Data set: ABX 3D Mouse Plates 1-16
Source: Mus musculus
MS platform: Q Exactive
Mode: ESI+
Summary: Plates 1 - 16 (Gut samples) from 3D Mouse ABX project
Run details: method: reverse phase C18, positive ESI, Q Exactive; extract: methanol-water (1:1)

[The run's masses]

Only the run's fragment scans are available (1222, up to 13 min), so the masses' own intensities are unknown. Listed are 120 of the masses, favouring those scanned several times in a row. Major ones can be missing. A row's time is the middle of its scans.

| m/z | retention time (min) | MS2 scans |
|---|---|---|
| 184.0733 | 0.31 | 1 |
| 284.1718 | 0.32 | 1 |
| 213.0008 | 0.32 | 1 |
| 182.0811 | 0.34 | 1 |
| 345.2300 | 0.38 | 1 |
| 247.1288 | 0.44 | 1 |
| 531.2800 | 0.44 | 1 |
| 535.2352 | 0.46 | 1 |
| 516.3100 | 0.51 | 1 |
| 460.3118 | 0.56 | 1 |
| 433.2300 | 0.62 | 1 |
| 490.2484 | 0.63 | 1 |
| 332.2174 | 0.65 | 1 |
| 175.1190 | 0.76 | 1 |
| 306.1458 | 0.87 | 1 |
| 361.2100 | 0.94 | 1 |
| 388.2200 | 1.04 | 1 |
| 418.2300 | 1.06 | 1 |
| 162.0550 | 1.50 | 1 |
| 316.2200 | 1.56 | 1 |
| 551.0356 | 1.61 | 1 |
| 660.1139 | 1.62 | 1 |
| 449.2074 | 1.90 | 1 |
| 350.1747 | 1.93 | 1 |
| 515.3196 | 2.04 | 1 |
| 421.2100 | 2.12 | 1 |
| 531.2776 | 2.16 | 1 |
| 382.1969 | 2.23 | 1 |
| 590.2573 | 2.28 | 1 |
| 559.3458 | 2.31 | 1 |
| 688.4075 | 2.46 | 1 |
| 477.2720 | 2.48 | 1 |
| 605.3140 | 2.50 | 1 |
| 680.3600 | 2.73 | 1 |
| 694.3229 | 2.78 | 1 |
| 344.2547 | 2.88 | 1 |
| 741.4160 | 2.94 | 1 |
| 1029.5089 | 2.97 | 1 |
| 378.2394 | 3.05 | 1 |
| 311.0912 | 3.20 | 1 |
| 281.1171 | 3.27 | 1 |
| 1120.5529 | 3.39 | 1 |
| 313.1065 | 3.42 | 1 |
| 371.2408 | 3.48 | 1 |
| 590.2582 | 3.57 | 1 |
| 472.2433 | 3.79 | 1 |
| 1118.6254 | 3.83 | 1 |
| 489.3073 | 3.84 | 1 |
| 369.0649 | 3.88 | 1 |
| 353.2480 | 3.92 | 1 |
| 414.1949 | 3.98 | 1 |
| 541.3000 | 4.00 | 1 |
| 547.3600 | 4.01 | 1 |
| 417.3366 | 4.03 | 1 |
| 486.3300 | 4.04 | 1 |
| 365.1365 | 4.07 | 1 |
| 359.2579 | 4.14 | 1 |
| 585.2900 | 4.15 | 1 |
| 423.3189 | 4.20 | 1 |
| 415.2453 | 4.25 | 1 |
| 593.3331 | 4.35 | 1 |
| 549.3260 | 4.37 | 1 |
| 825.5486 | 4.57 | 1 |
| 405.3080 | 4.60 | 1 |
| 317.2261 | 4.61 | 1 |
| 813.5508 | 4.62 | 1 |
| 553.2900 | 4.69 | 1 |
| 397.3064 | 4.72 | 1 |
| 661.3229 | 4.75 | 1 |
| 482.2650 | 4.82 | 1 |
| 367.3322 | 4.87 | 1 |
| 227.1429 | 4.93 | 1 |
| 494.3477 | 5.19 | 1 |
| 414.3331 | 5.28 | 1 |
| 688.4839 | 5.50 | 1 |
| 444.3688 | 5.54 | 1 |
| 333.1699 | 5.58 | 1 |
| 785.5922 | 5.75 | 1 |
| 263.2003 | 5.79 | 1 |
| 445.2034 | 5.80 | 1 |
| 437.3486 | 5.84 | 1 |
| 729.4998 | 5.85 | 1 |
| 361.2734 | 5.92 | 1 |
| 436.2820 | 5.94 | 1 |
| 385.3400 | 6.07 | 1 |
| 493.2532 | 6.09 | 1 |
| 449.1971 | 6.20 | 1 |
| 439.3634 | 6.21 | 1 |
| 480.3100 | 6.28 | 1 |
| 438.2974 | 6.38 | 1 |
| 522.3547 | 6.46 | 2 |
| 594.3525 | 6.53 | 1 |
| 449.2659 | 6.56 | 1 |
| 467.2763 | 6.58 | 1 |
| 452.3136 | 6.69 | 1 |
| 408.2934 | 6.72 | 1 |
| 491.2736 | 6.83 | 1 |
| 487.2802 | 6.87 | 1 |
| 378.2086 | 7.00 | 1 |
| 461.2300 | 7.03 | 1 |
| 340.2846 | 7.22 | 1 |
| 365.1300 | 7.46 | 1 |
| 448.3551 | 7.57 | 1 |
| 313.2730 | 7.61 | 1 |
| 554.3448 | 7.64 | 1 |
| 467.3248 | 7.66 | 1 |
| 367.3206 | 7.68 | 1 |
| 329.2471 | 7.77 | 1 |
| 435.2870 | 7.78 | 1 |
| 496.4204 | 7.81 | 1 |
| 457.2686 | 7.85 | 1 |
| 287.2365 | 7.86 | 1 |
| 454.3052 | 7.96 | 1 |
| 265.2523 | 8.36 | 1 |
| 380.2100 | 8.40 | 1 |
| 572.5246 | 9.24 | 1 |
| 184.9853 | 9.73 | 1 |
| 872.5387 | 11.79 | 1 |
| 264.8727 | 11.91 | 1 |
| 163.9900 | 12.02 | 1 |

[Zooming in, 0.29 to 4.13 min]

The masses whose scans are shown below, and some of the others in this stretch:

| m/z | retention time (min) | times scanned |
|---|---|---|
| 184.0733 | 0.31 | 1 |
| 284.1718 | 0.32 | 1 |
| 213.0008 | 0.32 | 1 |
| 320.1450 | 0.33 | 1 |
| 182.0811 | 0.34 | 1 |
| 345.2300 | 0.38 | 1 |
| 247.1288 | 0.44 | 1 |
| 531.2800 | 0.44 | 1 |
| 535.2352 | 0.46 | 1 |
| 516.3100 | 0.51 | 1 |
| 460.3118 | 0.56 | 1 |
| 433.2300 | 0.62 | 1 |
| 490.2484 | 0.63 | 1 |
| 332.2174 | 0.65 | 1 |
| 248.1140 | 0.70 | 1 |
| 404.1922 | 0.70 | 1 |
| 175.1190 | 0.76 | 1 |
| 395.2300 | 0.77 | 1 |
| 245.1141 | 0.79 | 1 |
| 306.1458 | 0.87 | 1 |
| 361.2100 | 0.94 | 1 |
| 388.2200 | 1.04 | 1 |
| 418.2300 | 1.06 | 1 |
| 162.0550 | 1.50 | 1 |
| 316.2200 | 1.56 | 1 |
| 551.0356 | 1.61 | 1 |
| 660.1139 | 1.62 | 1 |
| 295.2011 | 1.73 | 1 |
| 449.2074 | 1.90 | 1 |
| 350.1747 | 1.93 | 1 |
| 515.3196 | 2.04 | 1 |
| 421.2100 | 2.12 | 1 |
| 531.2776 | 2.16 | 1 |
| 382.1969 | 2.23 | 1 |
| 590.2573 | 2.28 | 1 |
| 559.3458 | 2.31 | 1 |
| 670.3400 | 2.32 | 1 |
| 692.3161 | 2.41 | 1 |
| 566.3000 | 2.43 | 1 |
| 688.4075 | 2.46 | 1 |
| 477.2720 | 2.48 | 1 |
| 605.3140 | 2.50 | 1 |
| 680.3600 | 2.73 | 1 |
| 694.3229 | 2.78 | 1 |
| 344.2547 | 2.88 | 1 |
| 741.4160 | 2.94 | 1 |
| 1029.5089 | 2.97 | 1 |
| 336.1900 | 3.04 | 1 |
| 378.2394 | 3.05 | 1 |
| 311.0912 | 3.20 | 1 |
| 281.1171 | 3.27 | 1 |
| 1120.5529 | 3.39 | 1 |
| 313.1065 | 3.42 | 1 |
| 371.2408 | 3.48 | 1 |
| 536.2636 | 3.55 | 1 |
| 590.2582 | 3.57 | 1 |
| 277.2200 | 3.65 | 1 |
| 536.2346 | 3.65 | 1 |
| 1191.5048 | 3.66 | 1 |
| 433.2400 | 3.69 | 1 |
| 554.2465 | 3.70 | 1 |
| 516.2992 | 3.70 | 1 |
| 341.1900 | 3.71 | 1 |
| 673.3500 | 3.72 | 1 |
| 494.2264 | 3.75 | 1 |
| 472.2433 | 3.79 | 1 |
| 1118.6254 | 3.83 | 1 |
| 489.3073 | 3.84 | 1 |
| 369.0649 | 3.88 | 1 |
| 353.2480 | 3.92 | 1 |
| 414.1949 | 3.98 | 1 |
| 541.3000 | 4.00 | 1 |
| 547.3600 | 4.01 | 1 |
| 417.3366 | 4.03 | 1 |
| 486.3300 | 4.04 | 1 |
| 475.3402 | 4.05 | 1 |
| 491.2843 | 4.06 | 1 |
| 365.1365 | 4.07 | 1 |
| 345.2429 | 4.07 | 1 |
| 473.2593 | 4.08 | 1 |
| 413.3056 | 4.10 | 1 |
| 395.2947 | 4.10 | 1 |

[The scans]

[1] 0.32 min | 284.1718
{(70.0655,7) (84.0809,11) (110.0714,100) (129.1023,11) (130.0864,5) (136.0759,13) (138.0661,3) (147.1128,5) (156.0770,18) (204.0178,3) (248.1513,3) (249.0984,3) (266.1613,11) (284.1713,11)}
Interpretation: Ion C12H22N5O3+, likely [M+H]+ of C12H21N5O3; structure open. Likely class: Carboxylic acids and derivatives.
Candidates for C12H21N5O3 [M+H]+, with the chance of each: Histidinyl-Lysine, NCCCCC(NC(=O)C(N)Cc1c[nH]cn1)C(=O)O (0.35); other (0.65)
Peaks: 70.0655 C4H8N+; 84.0809 C5H10N+; 110.0714 C5H8N3+; 129.1023 C6H13N2O+; 130.0864 C6H12NO2+; 136.0759 C8H10NO+; 147.1128 C6H15N2O2+; 156.0770 C6H10N3O2+; 266.1613 C12H20N5O2+; 284.1713 precursor

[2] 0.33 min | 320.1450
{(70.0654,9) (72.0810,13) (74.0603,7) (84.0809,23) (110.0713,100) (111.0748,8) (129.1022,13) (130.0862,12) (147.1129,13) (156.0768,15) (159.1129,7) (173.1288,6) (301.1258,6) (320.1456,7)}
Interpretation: Ion C12H22N3O7+, likely [M+H]+ of C12H21N3O7; structure open.
Peaks: 70.0654 C4H8N+; 72.0810 C4H10N+; 74.0603 C3H8NO+; 84.0809 C5H10N+; 110.0713 C5H8N3+; 129.1022 C6H13N2O+; 130.0862 C6H12NO2+; 147.1129 C6H15N2O2+; 156.0768 C6H10N3O2+; 159.1129 C7H15N2O2+; 173.1288 C8H17N2O2+; 320.1456 precursor

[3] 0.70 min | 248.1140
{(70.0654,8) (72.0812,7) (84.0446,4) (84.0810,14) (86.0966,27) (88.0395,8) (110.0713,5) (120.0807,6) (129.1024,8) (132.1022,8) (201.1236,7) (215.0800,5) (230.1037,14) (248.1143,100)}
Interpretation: C11H14N5O2+ fits the precursor's mass; [M+H]+ of C11H13N5O2. Structure not assigned.
Peaks: 70.0654 C4H8N+; 72.0812 C4H10N+; 84.0446 C4H6NO+; 84.0810 C5H10N+; 88.0395 C3H6NO2+; 110.0713 C5H8N3+; 120.0807 C8H10N+; 215.0800 C10H9N5O+•; 230.1037 C11H12N5O+; 248.1143 precursor

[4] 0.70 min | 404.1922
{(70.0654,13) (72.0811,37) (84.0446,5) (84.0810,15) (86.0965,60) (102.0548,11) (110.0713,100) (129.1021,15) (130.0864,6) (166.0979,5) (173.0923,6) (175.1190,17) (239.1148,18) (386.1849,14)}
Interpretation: Tentatively CC(O)C(NC(=O)C(N)Cc1cnc[nH]1)C(=O)NC(Cc1ccccc1)C(=O)O or a related isomer (C19H25N5O5, [M+H]+). A better scan would help confirm this.
Peaks: 70.0654 C4H8N+; 72.0811 C4H10N+; 84.0446 C4H6NO+; 84.0810 C5H10N+; 86.0965 C5H12N+; 102.0548 C4H8NO2+; 110.0713 C5H8N3+; 129.1021 C6H13N2O+; 130.0864 C6H12NO2+; 166.0979 C8H12N3O+; 173.0923 C7H13N2O3+; 175.1190 C6H15N4O2+; 239.1148 C10H15N4O3+

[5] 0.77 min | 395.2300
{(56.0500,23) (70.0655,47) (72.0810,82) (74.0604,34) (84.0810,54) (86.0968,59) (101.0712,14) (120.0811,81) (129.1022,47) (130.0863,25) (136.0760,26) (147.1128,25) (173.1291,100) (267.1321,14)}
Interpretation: Fragments with one fitting formula: 147.1128 C6H15N2O2+, 136.0760 C8H10NO+, 130.0863 C6H12NO2+, 129.1022 C6H13N2O+, 120.0811 C8H10N+, 101.0712 C4H9N2O+, 86.0968 C5H12N+, 84.0810 C5H10N+, 74.0604 C3H8NO+, 72.0810 C4H10N+, 70.0655 C4H8N+, 56.0500 C3H6N+. Possible markers: 136.0760 (tyrosine immonium), 120.0811 (phenylalanine immonium), 86.0968 (leucine or isoleucine immonium).

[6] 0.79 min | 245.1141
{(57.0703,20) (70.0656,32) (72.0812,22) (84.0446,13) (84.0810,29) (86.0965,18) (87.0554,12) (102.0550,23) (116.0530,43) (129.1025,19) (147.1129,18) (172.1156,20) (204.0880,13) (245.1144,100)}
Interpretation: Best ion formula, uncertain: C11H21N2S2+.
Candidates for C11H20N2S2 [M+H]+, with the chance of each: CCCCN(CCCC)C(=S)SCC#N (in silico) (0.18); other (0.82)
Peaks: 57.0703 C4H9+; 70.0656 C4H8N+; 72.0812 C4H10N+; 84.0810 C5H10N+; 86.0965 C5H12N+; 116.0530 C5H10NS+; 172.1156 C9H18NS+; 204.0880 C9H18NS2+; 245.1144 precursor

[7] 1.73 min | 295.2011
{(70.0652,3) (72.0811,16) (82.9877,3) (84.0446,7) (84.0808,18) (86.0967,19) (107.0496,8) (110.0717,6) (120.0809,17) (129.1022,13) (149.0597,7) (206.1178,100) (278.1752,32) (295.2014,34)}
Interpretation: The ion is C16H27N2O3+.
Peaks: 72.0811 C4H10N+; 84.0446 C4H6NO+; 84.0808 C5H10N+; 86.0967 C5H12N+; 107.0496 C7H7O+; 120.0809 C8H10N+; 129.1022 C6H13N2O+; 149.0597 C9H9O2+; 206.1178 C12H16NO2+; 278.1752 C16H24NO3+; 295.2014 precursor

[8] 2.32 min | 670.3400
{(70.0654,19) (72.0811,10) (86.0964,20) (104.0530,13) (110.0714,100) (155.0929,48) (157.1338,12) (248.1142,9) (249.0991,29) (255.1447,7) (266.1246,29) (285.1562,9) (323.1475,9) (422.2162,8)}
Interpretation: Fragments with one fitting formula: 157.1338 C8H17N2O+, 155.0929 C6H11N4O+, 110.0714 C5H8N3+, 86.0964 C5H12N+, 72.0811 C4H10N+, 70.0654 C4H8N+. Possible markers: 110.0714 (histidine immonium), 86.0964 (leucine or isoleucine immonium), 70.0654 (proline immonium).

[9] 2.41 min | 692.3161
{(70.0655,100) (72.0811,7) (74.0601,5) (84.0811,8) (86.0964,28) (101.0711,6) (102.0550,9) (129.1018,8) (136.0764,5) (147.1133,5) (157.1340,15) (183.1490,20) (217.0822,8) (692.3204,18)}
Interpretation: Fragments with one fitting formula: 157.1340 C8H17N2O+, 147.1133 C6H15N2O2+, 102.0550 C4H8NO2+, 101.0711 C4H9N2O+, 86.0964 C5H12N+, 84.0811 C5H10N+, 74.0601 C3H8NO+, 72.0811 C4H10N+, 70.0655 C4H8N+. Possible markers: 86.0964 (leucine or isoleucine immonium), 70.0655 (proline immonium).

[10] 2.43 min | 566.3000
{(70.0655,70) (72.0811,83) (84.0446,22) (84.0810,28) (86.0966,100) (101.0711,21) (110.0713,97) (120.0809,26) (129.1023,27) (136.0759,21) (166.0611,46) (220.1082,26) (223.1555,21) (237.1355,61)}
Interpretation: Best ion formula, uncertain: C26H41N6O8+. What was isolated is the M+1 isotope of that ion.

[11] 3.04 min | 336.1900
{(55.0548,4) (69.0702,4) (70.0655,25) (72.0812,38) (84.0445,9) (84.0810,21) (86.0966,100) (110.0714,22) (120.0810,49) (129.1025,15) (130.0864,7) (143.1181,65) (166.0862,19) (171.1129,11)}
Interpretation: Ion C17H26N3O4+, likely [M+H]+ of C17H25N3O4; structure open.
Candidates for C17H25N3O4 [M+H]+, with the chance of each: Gly-Leu-Phe, CC(C)CC(NC(=O)CN)C(=O)NC(Cc1ccccc1)C(=O)O (0.19); Leu-Gly-Phe, CC(C)CC(N)C(=O)NCC(=O)NC(Cc1ccccc1)C(=O)O (0.05); Val-Ala-Phe, CC(NC(=O)C(N)C(C)C)C(=O)NC(Cc1ccccc1)C(=O)O (0.04); other (0.72)
Peaks: 70.0655 C4H8N+; 72.0812 C4H10N+; 84.0445 C4H6NO+; 84.0810 C5H10N+; 86.0966 C5H12N+; 110.0714 C5H8N3+; 120.0810 C8H10N+; 129.1025 C6H13N2O+; 130.0864 C6H12NO2+; 143.1181 C7H15N2O+; 166.0862 C9H12NO2+; 171.1129 C8H15N2O2+

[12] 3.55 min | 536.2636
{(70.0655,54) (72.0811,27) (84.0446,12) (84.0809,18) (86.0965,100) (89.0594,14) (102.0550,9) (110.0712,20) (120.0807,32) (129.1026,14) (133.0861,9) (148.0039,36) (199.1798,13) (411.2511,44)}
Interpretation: Ion C26H43NNaO7S+, likely [M+Na]+ of C26H43NO7S; structure open. Likely class: Steroids and steroid derivatives. Another ion of the same compound would help confirm this.
Peaks: 70.0655 C4H8N+; 72.0811 C4H10N+; 84.0446 C4H6NO+; 84.0809 C5H10N+; 86.0965 C5H12N+; 102.0550 C4H8NO2+; 120.0807 C8H10N+; 411.2511 C24H36NaO4+

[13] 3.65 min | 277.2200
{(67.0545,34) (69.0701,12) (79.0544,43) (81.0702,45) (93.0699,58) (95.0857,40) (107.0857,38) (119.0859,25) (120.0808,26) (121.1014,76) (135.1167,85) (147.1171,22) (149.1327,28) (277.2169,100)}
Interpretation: Fragments with one fitting formula: 69.0701 C5H9+, 67.0545 C5H7+.

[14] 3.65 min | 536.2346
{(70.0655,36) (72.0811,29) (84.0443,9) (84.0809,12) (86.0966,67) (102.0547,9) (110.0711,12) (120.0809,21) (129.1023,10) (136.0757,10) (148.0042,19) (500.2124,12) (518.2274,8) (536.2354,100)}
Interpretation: Tentative formulas, best first: C30H32F2N3O4+, score 0.61; C24H34N5O9+, score 0.22; C27H33F3N3O5+, score 0.15. If right, neutral C30H31F2N3O4, [M+H]+. If C30H32F2N3O4+: assigned product ions: 518.2274 C30H30F2N3O3+, 500.2124 C30H28F2N3O2+, 148.0042 C4H3FNO4+, 136.0757 C8H10NO+, 129.1023 C6H13N2O+, 120.0809 C8H10N+, 110.0711 C5H8N3+, 102.0547 C4H8NO2+, 86.0966 C5H12N+, 84.0809 C5H10N+, 84.0443 C4H6NO+, 72.0811 C4H10N+, 70.0655 C4H8N+.

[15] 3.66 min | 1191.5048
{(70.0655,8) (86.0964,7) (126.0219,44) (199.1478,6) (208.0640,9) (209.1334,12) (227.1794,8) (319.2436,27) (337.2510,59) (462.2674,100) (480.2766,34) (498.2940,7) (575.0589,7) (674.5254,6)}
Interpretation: Fragments with one fitting formula: 86.0964 C5H12N+, 70.0655 C4H8N+.

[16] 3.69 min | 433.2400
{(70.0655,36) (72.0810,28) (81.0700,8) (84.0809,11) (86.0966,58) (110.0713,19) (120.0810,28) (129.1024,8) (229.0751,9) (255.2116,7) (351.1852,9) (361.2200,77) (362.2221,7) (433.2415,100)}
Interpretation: Fragments with one fitting formula: 129.1024 C6H13N2O+, 120.0810 C8H10N+, 110.0713 C5H8N3+, 86.0966 C5H12N+, 84.0809 C5H10N+, 81.0700 C6H9+, 72.0810 C4H10N+, 70.0655 C4H8N+. Possible markers: 120.0810 (phenylalanine immonium), 110.0713 (histidine immonium), 86.0966 (leucine or isoleucine immonium).

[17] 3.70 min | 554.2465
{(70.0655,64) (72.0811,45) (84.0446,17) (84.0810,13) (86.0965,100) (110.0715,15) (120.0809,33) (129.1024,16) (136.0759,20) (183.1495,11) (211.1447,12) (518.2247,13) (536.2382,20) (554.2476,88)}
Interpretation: Losses from the precursor: H2O to 536.2382, 2 H2O to 518.2247. Fragments with one fitting formula: 136.0759 C8H10NO+, 129.1024 C6H13N2O+, 120.0809 C8H10N+, 110.0715 C5H8N3+, 86.0965 C5H12N+, 84.0810 C5H10N+, 84.0446 C4H6NO+, 72.0811 C4H10N+, 70.0655 C4H8N+. Possible markers: 136.0759 (tyrosine immonium), 120.0809 (phenylalanine immonium), 110.0715 (histidine immonium). Tentative formulas, best first: C27H37N3NaO8+, score 0.43.

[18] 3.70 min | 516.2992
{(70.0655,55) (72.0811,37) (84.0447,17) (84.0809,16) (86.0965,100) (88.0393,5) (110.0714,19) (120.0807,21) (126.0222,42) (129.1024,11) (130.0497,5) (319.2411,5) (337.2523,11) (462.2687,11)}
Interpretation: Tentatively taurohyocholic acid, CC(CCC(=O)NCCS(=O)(=O)O)C1CCC2C3C(O)C(O)C4CC(O)CCC4(C)C3CCC12C or a related isomer (C26H45NO7S, [M+H]+). Likely class: Steroids and steroid derivatives. A better scan would help confirm this.
Candidates for C26H45NO7S [M+H]+, with the chance of each: taurohyocholic acid, CC(CCC(=O)NCCS(=O)(=O)O)C1CCC2C3C(O)C(O)C4CC(O)CCC4(C)C3CCC12C (0.08); CC(CCC(=O)NCCS(=O)(=O)O)C1CCC2C3(O)CCC4CC(O)CCC4(C)C3CC(O)C12C (0.05); other (0.87)
Peaks: 70.0655 C4H8N+; 72.0811 C4H10N+; 84.0447 C4H6NO+; 84.0809 C5H10N+; 86.0965 C5H12N+; 88.0393 C3H6NO2+; 120.0807 C8H10N+; 126.0222 C2H8NO3S+; 130.0497 C5H8NO3+; 319.2411 C24H31+; 337.2523 C24H33O+; 462.2687 C26H40NO4S+

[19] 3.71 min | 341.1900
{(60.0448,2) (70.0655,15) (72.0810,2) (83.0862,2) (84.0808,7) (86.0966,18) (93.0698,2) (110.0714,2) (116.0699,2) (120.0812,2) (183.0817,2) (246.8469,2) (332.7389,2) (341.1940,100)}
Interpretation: Fragments with one fitting formula: 120.0812 C8H10N+, 116.0699 C5H10NO2+, 110.0714 C5H8N3+, 93.0698 C7H9+, 86.0966 C5H12N+, 84.0808 C5H10N+, 83.0862 C6H11+, 72.0810 C4H10N+, 70.0655 C4H8N+, 60.0448 C2H6NO+. Possible markers: 86.0966 (leucine or isoleucine immonium), 84.0808 (lysine or pipecolate immonium), 70.0655 (proline immonium).

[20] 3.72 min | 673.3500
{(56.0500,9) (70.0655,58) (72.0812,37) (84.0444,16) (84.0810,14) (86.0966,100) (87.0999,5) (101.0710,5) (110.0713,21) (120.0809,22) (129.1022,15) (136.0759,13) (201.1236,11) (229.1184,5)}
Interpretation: Fragments with one fitting formula: 136.0759 C8H10NO+, 129.1022 C6H13N2O+, 120.0809 C8H10N+, 110.0713 C5H8N3+, 101.0710 C4H9N2O+, 86.0966 C5H12N+, 84.0810 C5H10N+, 84.0444 C4H6NO+, 72.0812 C4H10N+, 70.0655 C4H8N+, 56.0500 C3H6N+. Possible markers: 120.0809 (phenylalanine immonium), 110.0713 (histidine immonium), 86.0966 (leucine or isoleucine immonium).

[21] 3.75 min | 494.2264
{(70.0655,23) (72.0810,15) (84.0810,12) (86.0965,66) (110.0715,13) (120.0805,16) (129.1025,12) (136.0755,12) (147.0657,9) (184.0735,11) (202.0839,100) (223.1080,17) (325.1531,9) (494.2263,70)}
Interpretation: Best ion formula, uncertain: C25H33N3NaO6+. Another ion of the same compound would help confirm this.
Peaks: 70.0655 C4H8N+; 72.0810 C4H10N+; 84.0810 C5H10N+; 86.0965 C5H12N+; 110.0715 C5H8N3+; 120.0805 C8H10N+; 129.1025 C6H13N2O+; 136.0755 C8H10NO+; 147.0657 C6H11O4+; 202.0839 C10H13NNaO2+; 223.1080 C11H15N2O3+; 325.1531 C17H22N2NaO3+; 494.2263 precursor

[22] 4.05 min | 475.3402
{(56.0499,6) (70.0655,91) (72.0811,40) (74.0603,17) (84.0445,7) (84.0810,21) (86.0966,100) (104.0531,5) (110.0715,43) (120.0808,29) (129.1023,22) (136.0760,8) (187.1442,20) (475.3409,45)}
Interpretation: Fragments with one fitting formula: 136.0760 C8H10NO+, 129.1023 C6H13N2O+, 120.0808 C8H10N+, 110.0715 C5H8N3+, 86.0966 C5H12N+, 84.0810 C5H10N+, 84.0445 C4H6NO+, 74.0603 C3H8NO+, 72.0811 C4H10N+, 70.0655 C4H8N+, 56.0499 C3H6N+. Possible markers: 120.0808 (phenylalanine immonium), 110.0715 (histidine immonium), 86.0966 (leucine or isoleucine immonium).

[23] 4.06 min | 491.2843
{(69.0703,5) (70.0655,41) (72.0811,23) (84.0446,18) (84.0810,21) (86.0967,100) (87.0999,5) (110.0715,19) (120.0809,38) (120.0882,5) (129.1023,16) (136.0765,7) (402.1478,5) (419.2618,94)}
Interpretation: Fragments with one fitting formula: 136.0765 C8H10NO+, 129.1023 C6H13N2O+, 120.0809 C8H10N+, 110.0715 C5H8N3+, 86.0967 C5H12N+, 84.0810 C5H10N+, 84.0446 C4H6NO+, 72.0811 C4H10N+, 70.0655 C4H8N+, 69.0703 C5H9+. Possible markers: 120.0809 (phenylalanine immonium), 110.0715 (histidine immonium), 86.0967 (leucine or isoleucine immonium).

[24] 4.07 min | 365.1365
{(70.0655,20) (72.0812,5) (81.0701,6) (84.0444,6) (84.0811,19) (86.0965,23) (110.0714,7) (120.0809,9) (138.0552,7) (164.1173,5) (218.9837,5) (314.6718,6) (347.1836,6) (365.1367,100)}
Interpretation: Fragments with one fitting formula: 138.0552 C7H8NO2+, 120.0809 C8H10N+, 110.0714 C5H8N3+, 86.0965 C5H12N+, 84.0811 C5H10N+, 84.0444 C4H6NO+, 81.0701 C6H9+, 72.0812 C4H10N+, 70.0655 C4H8N+. Possible markers: 120.0809 (phenylalanine immonium), 110.0714 (histidine immonium), 86.0965 (leucine or isoleucine immonium).

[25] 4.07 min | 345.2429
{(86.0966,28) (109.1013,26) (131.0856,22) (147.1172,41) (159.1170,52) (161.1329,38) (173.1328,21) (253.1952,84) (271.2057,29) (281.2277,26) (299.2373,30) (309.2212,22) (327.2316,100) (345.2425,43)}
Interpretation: Losses from the precursor: 2 H2O to 309.2212, CH2O2 to 299.2373, CH2O2 + H2O to 281.2277. Fragments with one fitting formula: 173.1328 C13H17+, 161.1329 C12H17+, 159.1170 C12H15+, 147.1172 C11H15+, 131.0856 C10H11+, 109.1013 C8H13+, 86.0966 C5H12N+. Possible markers: 86.0966 (leucine or isoleucine immonium).

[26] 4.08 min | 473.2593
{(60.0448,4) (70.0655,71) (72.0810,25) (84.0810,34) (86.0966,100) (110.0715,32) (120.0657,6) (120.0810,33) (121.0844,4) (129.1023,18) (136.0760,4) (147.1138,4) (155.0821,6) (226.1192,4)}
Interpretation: Best ion formula, uncertain: C21H37N4O8+.
Peaks: 70.0655 C4H8N+; 72.0810 C4H10N+; 84.0810 C5H10N+; 86.0966 C5H12N+; 110.0715 C5H8N3+; 120.0657 C4H10NO3+; 120.0810 C8H10N+; 129.1023 C6H13N2O+; 136.0760 C8H10NO+; 155.0821 C7H11N2O2+; 226.1192 C10H16N3O3+

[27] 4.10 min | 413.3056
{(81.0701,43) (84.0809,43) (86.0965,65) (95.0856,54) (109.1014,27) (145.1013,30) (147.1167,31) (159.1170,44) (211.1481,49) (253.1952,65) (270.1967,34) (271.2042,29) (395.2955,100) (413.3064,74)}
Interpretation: Losses from the precursor: H2O to 395.2955. Fragments with one fitting formula: 159.1170 C12H15+, 147.1167 C11H15+, 145.1013 C11H13+, 109.1014 C8H13+, 95.0856 C7H11+, 86.0965 C5H12N+, 84.0809 C5H10N+, 81.0701 C6H9+. Possible markers: 86.0965 (leucine or isoleucine immonium), 84.0809 (lysine or pipecolate immonium).

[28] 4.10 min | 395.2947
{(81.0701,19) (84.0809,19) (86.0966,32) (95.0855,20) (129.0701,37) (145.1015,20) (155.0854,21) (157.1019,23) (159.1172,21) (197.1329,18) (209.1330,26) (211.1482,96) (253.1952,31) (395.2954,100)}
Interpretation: Fragments with one fitting formula: 159.1172 C12H15+, 157.1019 C12H13+, 155.0854 C12H11+, 145.1015 C11H13+, 129.0701 C10H9+, 95.0855 C7H11+, 86.0966 C5H12N+, 84.0809 C5H10N+, 81.0701 C6H9+. Possible markers: 86.0966 (leucine or isoleucine immonium), 84.0809 (lysine or pipecolate immonium).

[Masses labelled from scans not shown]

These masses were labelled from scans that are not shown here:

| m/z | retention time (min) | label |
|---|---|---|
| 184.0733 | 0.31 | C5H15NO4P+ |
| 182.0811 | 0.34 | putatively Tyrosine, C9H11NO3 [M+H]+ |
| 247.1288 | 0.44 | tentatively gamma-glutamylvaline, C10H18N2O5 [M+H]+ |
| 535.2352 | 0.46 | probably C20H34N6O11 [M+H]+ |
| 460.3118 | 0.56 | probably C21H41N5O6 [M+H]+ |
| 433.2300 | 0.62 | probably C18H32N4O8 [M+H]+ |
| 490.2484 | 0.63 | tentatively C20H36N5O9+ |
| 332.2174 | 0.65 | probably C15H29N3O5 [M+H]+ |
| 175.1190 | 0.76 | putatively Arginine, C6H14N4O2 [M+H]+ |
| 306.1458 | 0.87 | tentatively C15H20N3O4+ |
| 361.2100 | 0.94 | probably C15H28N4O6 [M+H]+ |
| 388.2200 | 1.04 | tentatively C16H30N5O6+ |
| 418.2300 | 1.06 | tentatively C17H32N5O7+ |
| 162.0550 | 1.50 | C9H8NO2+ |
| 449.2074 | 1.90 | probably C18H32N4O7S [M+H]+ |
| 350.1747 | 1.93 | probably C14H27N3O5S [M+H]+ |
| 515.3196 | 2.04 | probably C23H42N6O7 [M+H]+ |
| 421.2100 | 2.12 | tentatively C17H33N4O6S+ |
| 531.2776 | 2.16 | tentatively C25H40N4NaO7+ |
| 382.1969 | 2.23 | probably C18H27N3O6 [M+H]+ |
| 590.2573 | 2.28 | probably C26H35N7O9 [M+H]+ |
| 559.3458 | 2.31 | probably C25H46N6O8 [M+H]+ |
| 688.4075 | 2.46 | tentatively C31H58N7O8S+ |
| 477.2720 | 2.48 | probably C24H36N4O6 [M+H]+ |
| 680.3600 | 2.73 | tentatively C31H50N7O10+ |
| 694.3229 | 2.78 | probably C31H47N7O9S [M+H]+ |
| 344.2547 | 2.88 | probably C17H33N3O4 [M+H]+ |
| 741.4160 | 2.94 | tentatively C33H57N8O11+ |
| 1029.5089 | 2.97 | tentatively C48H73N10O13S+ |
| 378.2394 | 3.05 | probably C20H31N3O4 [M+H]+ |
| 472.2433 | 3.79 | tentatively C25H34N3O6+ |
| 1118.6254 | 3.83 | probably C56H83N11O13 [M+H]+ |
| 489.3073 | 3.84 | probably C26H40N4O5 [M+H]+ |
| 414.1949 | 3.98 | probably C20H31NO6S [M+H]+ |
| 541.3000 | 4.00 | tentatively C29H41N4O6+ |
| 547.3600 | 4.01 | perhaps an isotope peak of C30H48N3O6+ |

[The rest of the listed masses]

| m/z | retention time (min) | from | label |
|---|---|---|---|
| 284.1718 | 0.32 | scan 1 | probably C12H21N5O3 [M+H]+ |
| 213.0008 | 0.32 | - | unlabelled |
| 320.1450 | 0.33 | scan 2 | probably C12H21N3O7 [M+H]+ |
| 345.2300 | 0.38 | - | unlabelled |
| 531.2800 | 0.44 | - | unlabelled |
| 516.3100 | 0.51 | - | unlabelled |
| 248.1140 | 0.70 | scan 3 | probably C11H13N5O2 [M+H]+ |
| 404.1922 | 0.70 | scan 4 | tentatively CC(O)C(NC(=O)C(N)Cc1cnc[nH]1)C(=O)NC(Cc1ccccc1)C(=O)O or an isomer, C19H25N5O5 [M+H]+ |
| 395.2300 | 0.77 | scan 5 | unlabelled |
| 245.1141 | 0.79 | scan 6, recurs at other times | tentatively C11H21N2S2+ (perhaps background, or a peak's tail) |
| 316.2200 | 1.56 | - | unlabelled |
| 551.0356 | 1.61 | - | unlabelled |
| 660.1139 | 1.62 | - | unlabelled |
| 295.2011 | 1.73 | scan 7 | C16H27N2O3+ |
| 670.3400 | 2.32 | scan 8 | unlabelled |
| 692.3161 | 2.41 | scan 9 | unlabelled |
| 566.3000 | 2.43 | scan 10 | perhaps an isotope peak of C26H41N6O8+ |
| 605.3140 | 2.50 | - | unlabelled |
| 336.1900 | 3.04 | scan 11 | probably C17H25N3O4 [M+H]+ |
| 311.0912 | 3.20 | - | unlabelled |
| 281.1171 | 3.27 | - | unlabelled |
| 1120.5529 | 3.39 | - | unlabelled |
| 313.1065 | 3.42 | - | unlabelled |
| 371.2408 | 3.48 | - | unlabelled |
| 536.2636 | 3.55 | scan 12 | probably C26H43NO7S [M+Na]+ |
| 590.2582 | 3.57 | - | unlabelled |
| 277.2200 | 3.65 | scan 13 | unlabelled |
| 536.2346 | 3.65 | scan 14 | unlabelled |
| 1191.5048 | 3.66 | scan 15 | unlabelled |
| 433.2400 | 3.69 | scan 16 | unlabelled |
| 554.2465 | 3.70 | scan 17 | unlabelled |
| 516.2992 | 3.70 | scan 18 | tentatively taurohyocholic acid or an isomer, C26H45NO7S [M+H]+ |
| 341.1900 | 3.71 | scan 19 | unlabelled |
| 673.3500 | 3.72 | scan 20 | unlabelled |
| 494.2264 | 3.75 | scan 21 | tentatively C25H33N3NaO6+ |
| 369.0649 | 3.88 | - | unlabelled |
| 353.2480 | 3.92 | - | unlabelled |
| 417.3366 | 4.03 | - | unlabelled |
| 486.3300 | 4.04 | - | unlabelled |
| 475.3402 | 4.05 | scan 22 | unlabelled |
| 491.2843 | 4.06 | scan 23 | unlabelled |
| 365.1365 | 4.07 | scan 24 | unlabelled |
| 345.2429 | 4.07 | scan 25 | unlabelled |
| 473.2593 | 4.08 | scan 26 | tentatively C21H37N4O8+ |
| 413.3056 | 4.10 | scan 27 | unlabelled |
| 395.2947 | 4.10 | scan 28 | unlabelled |